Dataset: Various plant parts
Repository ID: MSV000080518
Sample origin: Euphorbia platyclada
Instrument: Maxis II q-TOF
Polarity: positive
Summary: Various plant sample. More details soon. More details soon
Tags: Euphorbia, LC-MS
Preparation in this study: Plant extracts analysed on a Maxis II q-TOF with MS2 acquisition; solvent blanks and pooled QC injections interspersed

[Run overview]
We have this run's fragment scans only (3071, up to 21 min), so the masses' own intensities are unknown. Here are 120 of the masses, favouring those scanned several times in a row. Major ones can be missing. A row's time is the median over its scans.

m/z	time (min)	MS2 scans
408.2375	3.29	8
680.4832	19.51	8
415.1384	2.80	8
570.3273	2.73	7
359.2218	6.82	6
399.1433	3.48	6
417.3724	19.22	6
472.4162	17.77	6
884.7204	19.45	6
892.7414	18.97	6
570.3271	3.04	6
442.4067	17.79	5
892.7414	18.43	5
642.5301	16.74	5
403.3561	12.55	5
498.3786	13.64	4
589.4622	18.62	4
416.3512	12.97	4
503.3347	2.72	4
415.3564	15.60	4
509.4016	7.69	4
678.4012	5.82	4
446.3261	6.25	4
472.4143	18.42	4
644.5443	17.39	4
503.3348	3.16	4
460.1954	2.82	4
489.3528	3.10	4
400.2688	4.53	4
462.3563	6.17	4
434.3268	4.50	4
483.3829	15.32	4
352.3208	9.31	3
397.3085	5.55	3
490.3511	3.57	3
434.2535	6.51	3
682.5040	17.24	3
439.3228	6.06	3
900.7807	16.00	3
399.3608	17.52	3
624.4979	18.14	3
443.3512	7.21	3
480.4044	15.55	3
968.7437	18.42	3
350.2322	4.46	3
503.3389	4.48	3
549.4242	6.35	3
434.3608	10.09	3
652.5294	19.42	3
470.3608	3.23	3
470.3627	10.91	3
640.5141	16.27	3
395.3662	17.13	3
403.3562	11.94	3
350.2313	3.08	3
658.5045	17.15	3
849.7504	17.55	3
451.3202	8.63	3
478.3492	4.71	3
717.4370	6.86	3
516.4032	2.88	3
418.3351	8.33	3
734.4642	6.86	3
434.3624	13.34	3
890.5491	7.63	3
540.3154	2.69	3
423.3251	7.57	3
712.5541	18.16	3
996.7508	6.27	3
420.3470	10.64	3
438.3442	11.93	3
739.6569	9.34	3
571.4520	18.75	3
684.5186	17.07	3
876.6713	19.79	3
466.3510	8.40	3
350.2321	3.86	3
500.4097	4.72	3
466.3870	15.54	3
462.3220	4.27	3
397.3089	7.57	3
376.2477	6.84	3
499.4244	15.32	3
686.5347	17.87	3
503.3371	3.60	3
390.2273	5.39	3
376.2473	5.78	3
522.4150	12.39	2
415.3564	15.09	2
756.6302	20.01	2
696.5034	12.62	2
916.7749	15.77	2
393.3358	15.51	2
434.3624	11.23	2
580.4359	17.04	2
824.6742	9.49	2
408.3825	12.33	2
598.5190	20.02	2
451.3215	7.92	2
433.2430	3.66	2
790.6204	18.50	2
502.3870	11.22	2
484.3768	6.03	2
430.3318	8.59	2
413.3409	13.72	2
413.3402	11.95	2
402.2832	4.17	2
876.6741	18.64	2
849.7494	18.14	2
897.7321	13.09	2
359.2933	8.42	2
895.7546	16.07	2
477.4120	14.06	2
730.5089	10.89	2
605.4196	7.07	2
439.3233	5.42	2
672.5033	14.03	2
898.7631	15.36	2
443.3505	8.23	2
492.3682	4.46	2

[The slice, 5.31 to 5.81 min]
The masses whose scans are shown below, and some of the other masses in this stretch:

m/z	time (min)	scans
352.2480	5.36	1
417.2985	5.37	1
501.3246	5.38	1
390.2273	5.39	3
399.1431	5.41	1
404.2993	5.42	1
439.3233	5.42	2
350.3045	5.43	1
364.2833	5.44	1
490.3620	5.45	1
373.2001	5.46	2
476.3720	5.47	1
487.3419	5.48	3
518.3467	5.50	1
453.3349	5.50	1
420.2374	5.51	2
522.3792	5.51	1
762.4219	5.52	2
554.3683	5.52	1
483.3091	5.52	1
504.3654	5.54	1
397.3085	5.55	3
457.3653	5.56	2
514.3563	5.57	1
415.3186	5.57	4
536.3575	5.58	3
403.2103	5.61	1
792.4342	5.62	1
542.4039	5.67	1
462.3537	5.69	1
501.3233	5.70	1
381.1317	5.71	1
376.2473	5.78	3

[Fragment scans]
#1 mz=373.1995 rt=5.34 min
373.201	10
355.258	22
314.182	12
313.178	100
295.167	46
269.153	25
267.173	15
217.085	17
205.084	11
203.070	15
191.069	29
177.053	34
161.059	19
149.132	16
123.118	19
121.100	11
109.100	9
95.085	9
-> The ion is C22H29O5+. Estimated probability 0.92.
Fragment ions: m/z 95.085 C7H11+; m/z 109.100 C8H13+; m/z 123.118 C9H15+; m/z 161.059 C10H9O2+; m/z 177.053 C10H9O3+; m/z 191.069 C11H11O3+; m/z 203.070 C12H11O3+; m/z 205.084 C12H13O3+; m/z 217.085 C13H13O3+; m/z 267.173 C19H23O+; m/z 269.153 C18H21O2+; m/z 295.167 C20H23O2+ loss of C2H6O3; m/z 313.178 C20H25O3+ loss of C2H4O2; m/z 373.201 C22H29O5+ precursor

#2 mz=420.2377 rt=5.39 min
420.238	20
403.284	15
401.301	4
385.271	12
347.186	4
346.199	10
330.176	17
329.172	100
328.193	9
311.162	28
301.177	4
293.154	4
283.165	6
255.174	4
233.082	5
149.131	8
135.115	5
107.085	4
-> Neutral losses: C3H9NO2 to 329.172. Tentative formulas, best first: C23H34NO6+, score 0.35. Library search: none.

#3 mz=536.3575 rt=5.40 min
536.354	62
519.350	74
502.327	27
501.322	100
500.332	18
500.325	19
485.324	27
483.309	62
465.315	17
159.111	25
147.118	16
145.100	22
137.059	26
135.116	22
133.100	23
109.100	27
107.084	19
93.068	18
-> Tentative composition C30H50NO7+. Estimated probability 0.54.
Fragment ions: m/z 93.068 C7H9+; m/z 107.084 C8H11+; m/z 109.100 C8H13+; m/z 135.116 C10H15+; m/z 137.059 C8H9O2+; m/z 145.100 C11H13+; m/z 147.118 C11H15+; m/z 465.315 C27H45O6+ loss of C3H5NO; m/z 483.309 C30H43O5+ loss of 2 H2O + NH3; m/z 500.332 C30H46NO5+ loss of 2 H2O; m/z 501.322 C30H45O6+ loss of H2O + NH3; m/z 536.354 C30H50NO7+ precursor

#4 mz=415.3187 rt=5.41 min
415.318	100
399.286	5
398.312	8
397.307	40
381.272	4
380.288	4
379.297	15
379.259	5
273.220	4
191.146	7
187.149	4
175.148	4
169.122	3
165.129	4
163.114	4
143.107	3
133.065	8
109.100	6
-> Tentative composition C27H43O3+. Estimated probability 0.81.
Fragment ions: m/z 109.100 C8H13+; m/z 133.065 C9H9O+; m/z 143.107 C8H15O2+; m/z 165.129 C11H17O+; m/z 169.122 C10H17O2+; m/z 175.148 C13H19+; m/z 187.149 C14H19+; m/z 273.220 C19H29O+; m/z 379.297 C27H39O+ loss of 2 H2O; m/z 397.307 C27H41O2+ loss of H2O; m/z 399.286 C26H39O3+ loss of CH4; m/z 415.318 C27H43O3+ precursor

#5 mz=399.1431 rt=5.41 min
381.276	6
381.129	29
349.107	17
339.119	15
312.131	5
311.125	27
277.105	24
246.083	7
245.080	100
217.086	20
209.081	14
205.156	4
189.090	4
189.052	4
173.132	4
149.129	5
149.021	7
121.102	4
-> Ion C22H23O7+, likely [M+H]+ of C22H22O7; structure open. Estimated probability 0.85.
Fragment ions: m/z 173.132 C13H17+; m/z 189.090 C12H13O2+; m/z 209.081 C11H13O4+; m/z 217.086 C13H13O3+; m/z 245.080 C14H13O4+; m/z 277.105 C15H17O5+; m/z 311.125 C19H19O4+ loss of C3H4O3; m/z 339.119 C20H19O5+ loss of C2H4O2; m/z 349.107 C21H17O5+; m/z 381.129 C22H21O6+ loss of H2O

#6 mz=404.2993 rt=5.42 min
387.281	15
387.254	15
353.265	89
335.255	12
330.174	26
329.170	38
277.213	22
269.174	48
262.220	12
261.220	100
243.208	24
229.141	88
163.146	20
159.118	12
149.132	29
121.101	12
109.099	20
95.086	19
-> Ion C21H42NO6+, likely [M+NH4]+ of C21H38O6; structure open. Estimated probability 0.88.
Fragment ions: m/z 95.086 C7H11+; m/z 109.099 C8H13+; m/z 159.118 C12H15+; m/z 163.146 C12H19+; m/z 229.141 C12H21O4+; m/z 243.208 C18H27+; m/z 261.220 C18H29O+; m/z 277.213 C18H29O2+

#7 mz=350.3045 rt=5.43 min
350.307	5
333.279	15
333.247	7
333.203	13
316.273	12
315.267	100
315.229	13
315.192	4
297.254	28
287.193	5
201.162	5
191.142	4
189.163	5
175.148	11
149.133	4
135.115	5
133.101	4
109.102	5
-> Ion C22H40NO2+, likely [M+NH4]+ of C22H36O2; structure open. Estimated probability 0.93. Class: Steroids and steroid derivatives.
Ranked candidates for C22H36O2 [M+NH4]+: Ganaxolone, CC(=O)C1CCC2C3CCC4CC(C)(O)CCC4(C)C3CCC12C 0.19; CC(=O)C1(C)CCC2C3CCC4CC(O)CCC4(C)C3CCC21C 0.04; CC(=O)C1CCC2C1(C)CCC1C3(C)CCC(O)CC3CCC12C 0.04; CC(=O)C1C(C)CC2C3CCC4CC(O)CCC4(C)C3CCC21C 0.04; something else 0.69
Fragment ions: m/z 109.102 C8H13+; m/z 135.115 C10H15+; m/z 175.148 C13H19+; m/z 191.142 C13H19O+; m/z 297.254 C22H33+ loss of 2 H2O + NH3; m/z 315.267 C22H35O+ loss of H2O + NH3; m/z 333.279 C22H37O2+ loss of NH3; m/z 350.307 C22H40NO2+ precursor

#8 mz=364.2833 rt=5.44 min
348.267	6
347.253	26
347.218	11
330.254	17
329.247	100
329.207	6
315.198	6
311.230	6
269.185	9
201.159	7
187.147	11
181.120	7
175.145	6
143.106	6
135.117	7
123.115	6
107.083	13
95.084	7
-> The ion is C22H38NO3+. Estimated probability 0.97.
Fragment ions: m/z 95.084 C7H11+; m/z 107.083 C8H11+; m/z 123.115 C9H15+; m/z 135.117 C10H15+; m/z 143.106 C8H15O2+; m/z 181.120 C11H17O2+; m/z 187.147 C14H19+; m/z 329.247 C22H33O2+ loss of H2O + NH3; m/z 347.253 C22H35O3+ loss of NH3

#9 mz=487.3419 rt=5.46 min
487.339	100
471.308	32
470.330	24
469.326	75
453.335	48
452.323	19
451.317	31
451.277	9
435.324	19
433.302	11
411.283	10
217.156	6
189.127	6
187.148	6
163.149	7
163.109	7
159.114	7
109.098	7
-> The ion is C30H47O5+. Estimated probability 0.91.
Fragment ions: m/z 163.149 C12H19+; m/z 187.148 C14H19+; m/z 189.127 C13H17O+; m/z 217.156 C15H21O+; m/z 451.317 C30H43O3+ loss of 2 H2O; m/z 469.326 C30H45O4+ loss of H2O; m/z 471.308 C29H43O5+ loss of CH4; m/z 487.339 C30H47O5+ precursor

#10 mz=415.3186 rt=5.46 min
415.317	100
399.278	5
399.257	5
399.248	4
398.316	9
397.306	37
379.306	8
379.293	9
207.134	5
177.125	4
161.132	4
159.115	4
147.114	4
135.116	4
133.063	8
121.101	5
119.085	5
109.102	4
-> Tentative composition C27H43O3+. Estimated probability 0.83.
Fragment ions: m/z 109.102 C8H13+; m/z 119.085 C9H11+; m/z 133.063 C9H9O+; m/z 135.116 C10H15+; m/z 159.115 C12H15+; m/z 177.125 C12H17O+; m/z 397.306 C27H41O2+ loss of H2O; m/z 415.317 C27H43O3+ precursor

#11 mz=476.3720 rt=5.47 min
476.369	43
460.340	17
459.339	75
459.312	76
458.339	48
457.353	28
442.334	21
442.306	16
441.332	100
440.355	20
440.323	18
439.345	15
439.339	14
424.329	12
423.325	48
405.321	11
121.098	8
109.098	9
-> Tentative composition C29H50NO4+. Estimated probability 0.76.
Fragment ions: m/z 423.325 C29H43O2+ loss of 2 H2O + NH3; m/z 440.355 C29H46NO2+ loss of 2 H2O; m/z 441.332 C29H45O3+ loss of H2O + NH3; m/z 476.369 C29H50NO4+ precursor

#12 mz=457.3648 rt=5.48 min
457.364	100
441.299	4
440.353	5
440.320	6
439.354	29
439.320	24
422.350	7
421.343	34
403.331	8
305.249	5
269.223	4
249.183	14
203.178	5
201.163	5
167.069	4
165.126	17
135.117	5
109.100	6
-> Ion C30H49O3+, likely [M+H]+ of C30H48O3; structure open. Estimated probability 0.85.
Fragment ions: m/z 109.100 C8H13+; m/z 135.117 C10H15+; m/z 165.126 C11H17O+; m/z 167.069 C9H11O3+; m/z 201.163 C15H21+; m/z 249.183 C16H25O2+; m/z 269.223 C20H29+; m/z 305.249 C20H33O2+; m/z 403.331 C30H43+ loss of 3 H2O; m/z 421.343 C30H45O+ loss of 2 H2O; m/z 439.354 C30H47O2+ loss of H2O; m/z 457.364 C30H49O3+ precursor

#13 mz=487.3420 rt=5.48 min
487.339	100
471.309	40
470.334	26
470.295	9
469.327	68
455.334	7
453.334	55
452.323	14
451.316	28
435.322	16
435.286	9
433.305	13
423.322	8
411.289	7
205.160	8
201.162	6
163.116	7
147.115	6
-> The ion is C30H47O5+. Estimated probability 0.97.
Fragment ions: m/z 147.115 C11H15+; m/z 201.162 C15H21+; m/z 205.160 C14H21O+; m/z 411.289 C27H39O3+ loss of C3H8O2; m/z 423.322 C29H43O2+ loss of CH2O2 + H2O; m/z 433.305 C30H41O2+ loss of 3 H2O; m/z 435.286 C29H39O3+; m/z 451.316 C30H43O3+ loss of 2 H2O; m/z 469.327 C30H45O4+ loss of H2O; m/z 471.309 C29H43O5+ loss of CH4; m/z 487.339 C30H47O5+ precursor

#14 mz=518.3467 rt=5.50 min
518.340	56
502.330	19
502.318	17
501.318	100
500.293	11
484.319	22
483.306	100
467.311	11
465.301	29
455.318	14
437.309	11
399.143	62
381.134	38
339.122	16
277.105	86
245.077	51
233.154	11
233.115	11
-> Neutral losses: NH3 to 501.318, H2O + NH3 to 483.306. Tentative formulas, best first: C30H48NO6+, score 0.60. The first would be C30H44O6 as [M+NH4]+. Assuming C30H48NO6+: peaks explained: 502.318 C29H44NO6+, 501.318 C30H45O6+, 483.306 C30H43O5+, 465.301 C30H41O4+, 455.318 C29H43O4+, 437.309 C29H41O3+, 277.105 C15H17O5+, 233.154 C15H21O2+, 233.115 C14H17O3+. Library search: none.

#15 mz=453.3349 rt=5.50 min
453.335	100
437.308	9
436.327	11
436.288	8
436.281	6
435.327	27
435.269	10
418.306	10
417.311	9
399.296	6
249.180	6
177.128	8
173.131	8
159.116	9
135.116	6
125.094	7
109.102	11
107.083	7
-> Tentative composition C30H45O3+. Estimated probability 0.81.
Fragment ions: m/z 109.102 C8H13+; m/z 125.094 C8H13O+; m/z 135.116 C10H15+; m/z 159.116 C12H15+; m/z 173.131 C13H17+; m/z 177.128 C12H17O+; m/z 417.311 C30H41O+ loss of 2 H2O; m/z 435.327 C30H43O2+ loss of H2O; m/z 437.308 C29H41O3+ loss of CH4; m/z 453.335 C30H45O3+ precursor

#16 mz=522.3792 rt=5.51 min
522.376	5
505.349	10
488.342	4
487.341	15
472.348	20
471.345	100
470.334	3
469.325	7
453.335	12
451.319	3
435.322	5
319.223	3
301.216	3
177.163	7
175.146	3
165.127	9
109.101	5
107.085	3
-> Ion C30H52NO6+, likely [M+NH4]+ of C30H48O6; structure open.

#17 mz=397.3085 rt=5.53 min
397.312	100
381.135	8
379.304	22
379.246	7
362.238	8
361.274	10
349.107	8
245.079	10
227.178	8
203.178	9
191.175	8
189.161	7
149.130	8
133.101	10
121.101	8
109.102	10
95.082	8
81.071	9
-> Tentative composition C27H41O2+.

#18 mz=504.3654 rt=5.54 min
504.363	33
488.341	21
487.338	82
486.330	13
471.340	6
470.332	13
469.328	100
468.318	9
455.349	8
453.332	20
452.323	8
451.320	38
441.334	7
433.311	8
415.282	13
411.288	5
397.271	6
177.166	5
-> Ion C30H50NO5+, likely [M+NH4]+ of C30H46O5; structure open. Estimated probability 0.95.
Fragment ions: m/z 411.288 C27H39O3+; m/z 415.282 C26H39O4+ loss of C4H11NO; m/z 433.311 C30H41O2+; m/z 441.334 C29H45O3+ loss of CH5NO2; m/z 451.320 C30H43O3+ loss of 2 H2O + NH3; m/z 469.328 C30H45O4+ loss of H2O + NH3; m/z 487.338 C30H47O5+ loss of NH3; m/z 504.363 C30H50NO5+ precursor

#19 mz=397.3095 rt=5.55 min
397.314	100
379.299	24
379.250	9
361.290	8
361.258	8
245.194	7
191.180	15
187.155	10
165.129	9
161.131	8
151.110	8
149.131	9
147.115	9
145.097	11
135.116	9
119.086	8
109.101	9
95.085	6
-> The ion is C27H41O2+. Estimated probability 0.92.
Fragment ions: m/z 95.085 C7H11+; m/z 109.101 C8H13+; m/z 119.086 C9H11+; m/z 135.116 C10H15+; m/z 147.115 C11H15+; m/z 151.110 C10H15O+; m/z 165.129 C11H17O+; m/z 361.290 C27H37+ loss of 2 H2O; m/z 379.299 C27H39O+ loss of H2O

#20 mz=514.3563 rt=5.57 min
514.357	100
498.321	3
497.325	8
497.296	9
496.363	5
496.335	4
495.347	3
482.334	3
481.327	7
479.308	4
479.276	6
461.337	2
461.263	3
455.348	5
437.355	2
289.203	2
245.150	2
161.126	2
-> Formula: undetermined. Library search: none.

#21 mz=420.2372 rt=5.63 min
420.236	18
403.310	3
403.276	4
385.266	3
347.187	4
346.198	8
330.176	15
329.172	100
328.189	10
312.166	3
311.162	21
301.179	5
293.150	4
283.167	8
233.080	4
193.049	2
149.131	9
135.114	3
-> Neutral losses: C3H9NO2 to 329.172. Tentative formulas, best first: C21H35NNaO6+, score 0.11. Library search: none.

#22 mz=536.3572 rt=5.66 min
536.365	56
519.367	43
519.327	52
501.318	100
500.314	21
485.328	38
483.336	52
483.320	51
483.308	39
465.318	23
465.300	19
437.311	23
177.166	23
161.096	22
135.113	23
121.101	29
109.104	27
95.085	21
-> Neutral losses: NH3 to 519.327, H2O + NH3 to 501.318. Tentative formulas, best first: C30H50NO7+, score 0.85. Assuming C30H50NO7+: fragments: 519.327 C30H47O7+, 501.318 C30H45O6+, 483.336 C27H47O7+, 483.308 C30H43O5+, 465.318 C27H45O6+, 465.300 C30H41O4+, 161.096 C11H13O+, 95.085 C7H11+. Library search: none.

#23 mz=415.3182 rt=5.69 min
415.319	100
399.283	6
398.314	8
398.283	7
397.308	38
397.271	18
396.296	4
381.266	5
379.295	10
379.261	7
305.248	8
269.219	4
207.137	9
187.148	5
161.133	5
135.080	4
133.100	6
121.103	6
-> Tentative composition C27H43O3+. Estimated probability 0.59.
Fragment ions: m/z 135.080 C9H11O+; m/z 187.148 C14H19+; m/z 207.137 C13H19O2+; m/z 305.248 C20H33O2+; m/z 379.295 C27H39O+ loss of 2 H2O; m/z 397.308 C27H41O2+ loss of H2O; m/z 415.319 C27H43O3+ precursor

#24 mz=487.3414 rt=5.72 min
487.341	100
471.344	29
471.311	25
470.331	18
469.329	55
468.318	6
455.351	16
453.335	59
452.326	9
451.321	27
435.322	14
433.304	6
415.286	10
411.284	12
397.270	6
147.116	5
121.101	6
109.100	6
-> The ion is C30H47O5+. Estimated probability 0.91.
Fragment ions: m/z 109.100 C8H13+; m/z 147.116 C11H15+; m/z 397.270 C26H37O3+ loss of C4H10O2; m/z 411.284 C27H39O3+ loss of C3H8O2; m/z 415.286 C26H39O4+ loss of C4H8O; m/z 433.304 C30H41O2+ loss of 3 H2O; m/z 451.321 C30H43O3+ loss of 2 H2O; m/z 469.329 C30H45O4+ loss of H2O; m/z 471.311 C29H43O5+ loss of CH4; m/z 487.341 C30H47O5+ precursor

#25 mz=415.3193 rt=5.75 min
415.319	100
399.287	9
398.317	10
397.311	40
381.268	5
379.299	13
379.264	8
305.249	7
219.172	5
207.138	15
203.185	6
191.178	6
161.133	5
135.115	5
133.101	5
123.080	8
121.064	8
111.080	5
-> Tentative composition C27H43O3+. Estimated probability 0.66.
Fragment ions: m/z 111.080 C7H11O+; m/z 121.064 C8H9O+; m/z 123.080 C8H11O+; m/z 207.138 C13H19O2+; m/z 219.172 C15H23O+; m/z 305.249 C20H33O2+; m/z 379.299 C27H39O+ loss of 2 H2O; m/z 397.311 C27H41O2+ loss of H2O; m/z 399.287 C26H39O3+ loss of CH4; m/z 415.319 C27H43O3+ precursor

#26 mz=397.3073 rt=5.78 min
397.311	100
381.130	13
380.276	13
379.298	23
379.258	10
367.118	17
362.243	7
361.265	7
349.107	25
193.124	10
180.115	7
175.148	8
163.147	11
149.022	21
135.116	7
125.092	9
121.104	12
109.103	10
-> The ion is C27H41O2+. This scan alone may not settle the call.

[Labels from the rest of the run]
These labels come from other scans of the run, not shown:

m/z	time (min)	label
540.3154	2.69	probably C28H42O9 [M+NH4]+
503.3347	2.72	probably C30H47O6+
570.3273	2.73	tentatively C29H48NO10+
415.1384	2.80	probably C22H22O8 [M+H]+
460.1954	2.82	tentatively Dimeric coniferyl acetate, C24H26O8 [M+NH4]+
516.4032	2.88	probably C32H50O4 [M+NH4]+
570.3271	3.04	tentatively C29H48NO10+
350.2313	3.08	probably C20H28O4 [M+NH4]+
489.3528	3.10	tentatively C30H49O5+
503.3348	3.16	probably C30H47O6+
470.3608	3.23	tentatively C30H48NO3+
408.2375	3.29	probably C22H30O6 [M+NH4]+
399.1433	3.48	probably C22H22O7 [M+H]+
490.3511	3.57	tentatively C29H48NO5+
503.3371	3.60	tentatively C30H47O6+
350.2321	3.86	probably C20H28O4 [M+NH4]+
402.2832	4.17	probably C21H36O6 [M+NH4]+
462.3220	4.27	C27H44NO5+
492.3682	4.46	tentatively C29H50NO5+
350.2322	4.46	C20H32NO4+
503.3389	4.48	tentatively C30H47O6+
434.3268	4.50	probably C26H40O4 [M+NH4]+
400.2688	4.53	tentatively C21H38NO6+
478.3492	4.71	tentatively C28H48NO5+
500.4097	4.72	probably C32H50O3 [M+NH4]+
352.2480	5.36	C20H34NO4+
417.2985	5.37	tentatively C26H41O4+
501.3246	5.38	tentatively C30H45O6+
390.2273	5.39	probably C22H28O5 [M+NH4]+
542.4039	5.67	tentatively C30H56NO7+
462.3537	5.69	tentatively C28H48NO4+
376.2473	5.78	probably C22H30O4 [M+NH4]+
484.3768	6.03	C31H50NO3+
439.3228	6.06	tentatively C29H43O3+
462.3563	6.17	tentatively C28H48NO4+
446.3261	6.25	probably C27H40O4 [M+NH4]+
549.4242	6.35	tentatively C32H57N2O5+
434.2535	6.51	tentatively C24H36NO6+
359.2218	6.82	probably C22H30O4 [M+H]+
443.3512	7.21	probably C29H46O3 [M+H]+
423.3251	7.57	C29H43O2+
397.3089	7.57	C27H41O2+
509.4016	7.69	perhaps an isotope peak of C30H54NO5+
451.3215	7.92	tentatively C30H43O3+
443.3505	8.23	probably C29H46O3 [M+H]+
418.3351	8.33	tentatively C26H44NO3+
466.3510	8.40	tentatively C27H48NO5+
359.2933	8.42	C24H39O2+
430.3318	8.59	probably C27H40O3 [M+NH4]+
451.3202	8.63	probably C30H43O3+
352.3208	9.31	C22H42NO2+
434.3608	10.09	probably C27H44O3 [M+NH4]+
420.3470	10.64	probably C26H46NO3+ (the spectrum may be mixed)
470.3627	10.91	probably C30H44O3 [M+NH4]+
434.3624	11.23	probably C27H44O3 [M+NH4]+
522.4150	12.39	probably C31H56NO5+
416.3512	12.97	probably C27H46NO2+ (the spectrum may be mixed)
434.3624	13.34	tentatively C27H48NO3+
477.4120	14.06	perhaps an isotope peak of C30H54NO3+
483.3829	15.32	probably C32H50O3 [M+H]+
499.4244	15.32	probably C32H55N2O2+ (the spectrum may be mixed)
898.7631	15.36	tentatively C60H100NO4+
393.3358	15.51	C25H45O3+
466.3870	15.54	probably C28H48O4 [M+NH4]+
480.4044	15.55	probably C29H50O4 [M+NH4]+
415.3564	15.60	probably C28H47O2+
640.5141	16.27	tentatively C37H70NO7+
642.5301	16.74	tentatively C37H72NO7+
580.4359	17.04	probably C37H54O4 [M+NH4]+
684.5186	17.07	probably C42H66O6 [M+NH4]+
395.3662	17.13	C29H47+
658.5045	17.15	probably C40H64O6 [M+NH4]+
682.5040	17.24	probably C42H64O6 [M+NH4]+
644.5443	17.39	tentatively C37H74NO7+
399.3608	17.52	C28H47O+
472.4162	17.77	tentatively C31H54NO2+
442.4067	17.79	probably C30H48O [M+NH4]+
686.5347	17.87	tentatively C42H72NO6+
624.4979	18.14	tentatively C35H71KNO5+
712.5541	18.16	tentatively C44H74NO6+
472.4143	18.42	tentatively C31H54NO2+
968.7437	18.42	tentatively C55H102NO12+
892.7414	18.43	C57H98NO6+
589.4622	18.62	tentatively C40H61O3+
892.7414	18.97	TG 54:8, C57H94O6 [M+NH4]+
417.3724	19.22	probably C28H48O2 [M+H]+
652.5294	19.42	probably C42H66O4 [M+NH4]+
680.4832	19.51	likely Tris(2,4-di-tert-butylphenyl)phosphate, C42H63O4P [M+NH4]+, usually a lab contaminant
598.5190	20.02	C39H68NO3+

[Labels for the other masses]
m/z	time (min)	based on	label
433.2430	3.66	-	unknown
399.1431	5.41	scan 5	probably C22H22O7 [M+H]+
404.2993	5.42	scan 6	probably C21H38O6 [M+NH4]+
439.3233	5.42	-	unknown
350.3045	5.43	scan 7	probably C22H36O2 [M+NH4]+
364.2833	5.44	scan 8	C22H38NO3+
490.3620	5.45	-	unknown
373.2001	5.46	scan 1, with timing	probably [M+H]+ of the molecule that gives 390.2273 (C22H28O5)
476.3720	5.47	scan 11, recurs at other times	tentatively C29H50NO4+ (perhaps background, or a peak's tail)
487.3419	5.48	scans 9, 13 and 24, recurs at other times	C30H47O5+ (perhaps background, or a peak's tail)
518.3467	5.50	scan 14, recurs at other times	unknown (perhaps background, or a peak's tail)
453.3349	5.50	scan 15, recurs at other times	tentatively C30H45O3+ (perhaps background, or a peak's tail)
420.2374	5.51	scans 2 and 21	unknown
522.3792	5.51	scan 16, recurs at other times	probably C30H48O6 [M+NH4]+ (perhaps background, or a peak's tail)
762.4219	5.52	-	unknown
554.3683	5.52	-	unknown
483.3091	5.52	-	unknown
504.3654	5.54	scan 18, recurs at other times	probably C30H46O5 [M+NH4]+ (perhaps background, or a peak's tail)
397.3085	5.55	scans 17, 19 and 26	tentatively C27H41O2+
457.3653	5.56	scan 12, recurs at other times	probably C30H48O3 [M+H]+ (perhaps background, or a peak's tail)
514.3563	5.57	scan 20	unknown
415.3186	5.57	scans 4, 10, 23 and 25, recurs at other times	tentatively C27H43O3+ (perhaps background, or a peak's tail)
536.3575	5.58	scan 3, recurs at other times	tentatively C30H50NO7+ (perhaps background, or a peak's tail)
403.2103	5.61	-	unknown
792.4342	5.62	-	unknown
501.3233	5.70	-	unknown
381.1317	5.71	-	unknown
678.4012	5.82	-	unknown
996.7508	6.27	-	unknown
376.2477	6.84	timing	probably [M+NH4]+ of the molecule that gives 359.2218 (C22H30O4)
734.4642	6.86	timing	probably [2M+NH4]+ of the molecule that gives 359.2218 (C22H30O4)
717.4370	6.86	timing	probably [2M+H]+ of the molecule that gives 359.2218 (C22H30O4)
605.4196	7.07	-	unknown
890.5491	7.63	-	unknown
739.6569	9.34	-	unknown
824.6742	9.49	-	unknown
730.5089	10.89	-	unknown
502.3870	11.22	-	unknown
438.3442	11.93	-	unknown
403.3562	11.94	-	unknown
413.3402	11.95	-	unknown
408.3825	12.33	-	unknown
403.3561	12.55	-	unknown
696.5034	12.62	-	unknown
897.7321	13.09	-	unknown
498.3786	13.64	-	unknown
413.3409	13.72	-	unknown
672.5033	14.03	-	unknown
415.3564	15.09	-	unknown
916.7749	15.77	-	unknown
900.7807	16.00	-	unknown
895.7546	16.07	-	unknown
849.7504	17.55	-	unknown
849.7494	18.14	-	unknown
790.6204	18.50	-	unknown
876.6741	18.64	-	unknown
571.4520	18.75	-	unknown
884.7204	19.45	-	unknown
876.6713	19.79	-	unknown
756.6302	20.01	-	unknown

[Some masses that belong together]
- At 5.39 min, 2 masses probably come from one molecule, C22H28O5: 390.2273 [M+NH4]+ and 373.2001 [M+H]+.
- At 6.82 min, 4 masses probably come from one molecule, C22H30O4: 359.2218 [M+H]+, 376.2477 [M+NH4]+, 717.4370 [2M+H]+ and 734.4642 [2M+NH4]+.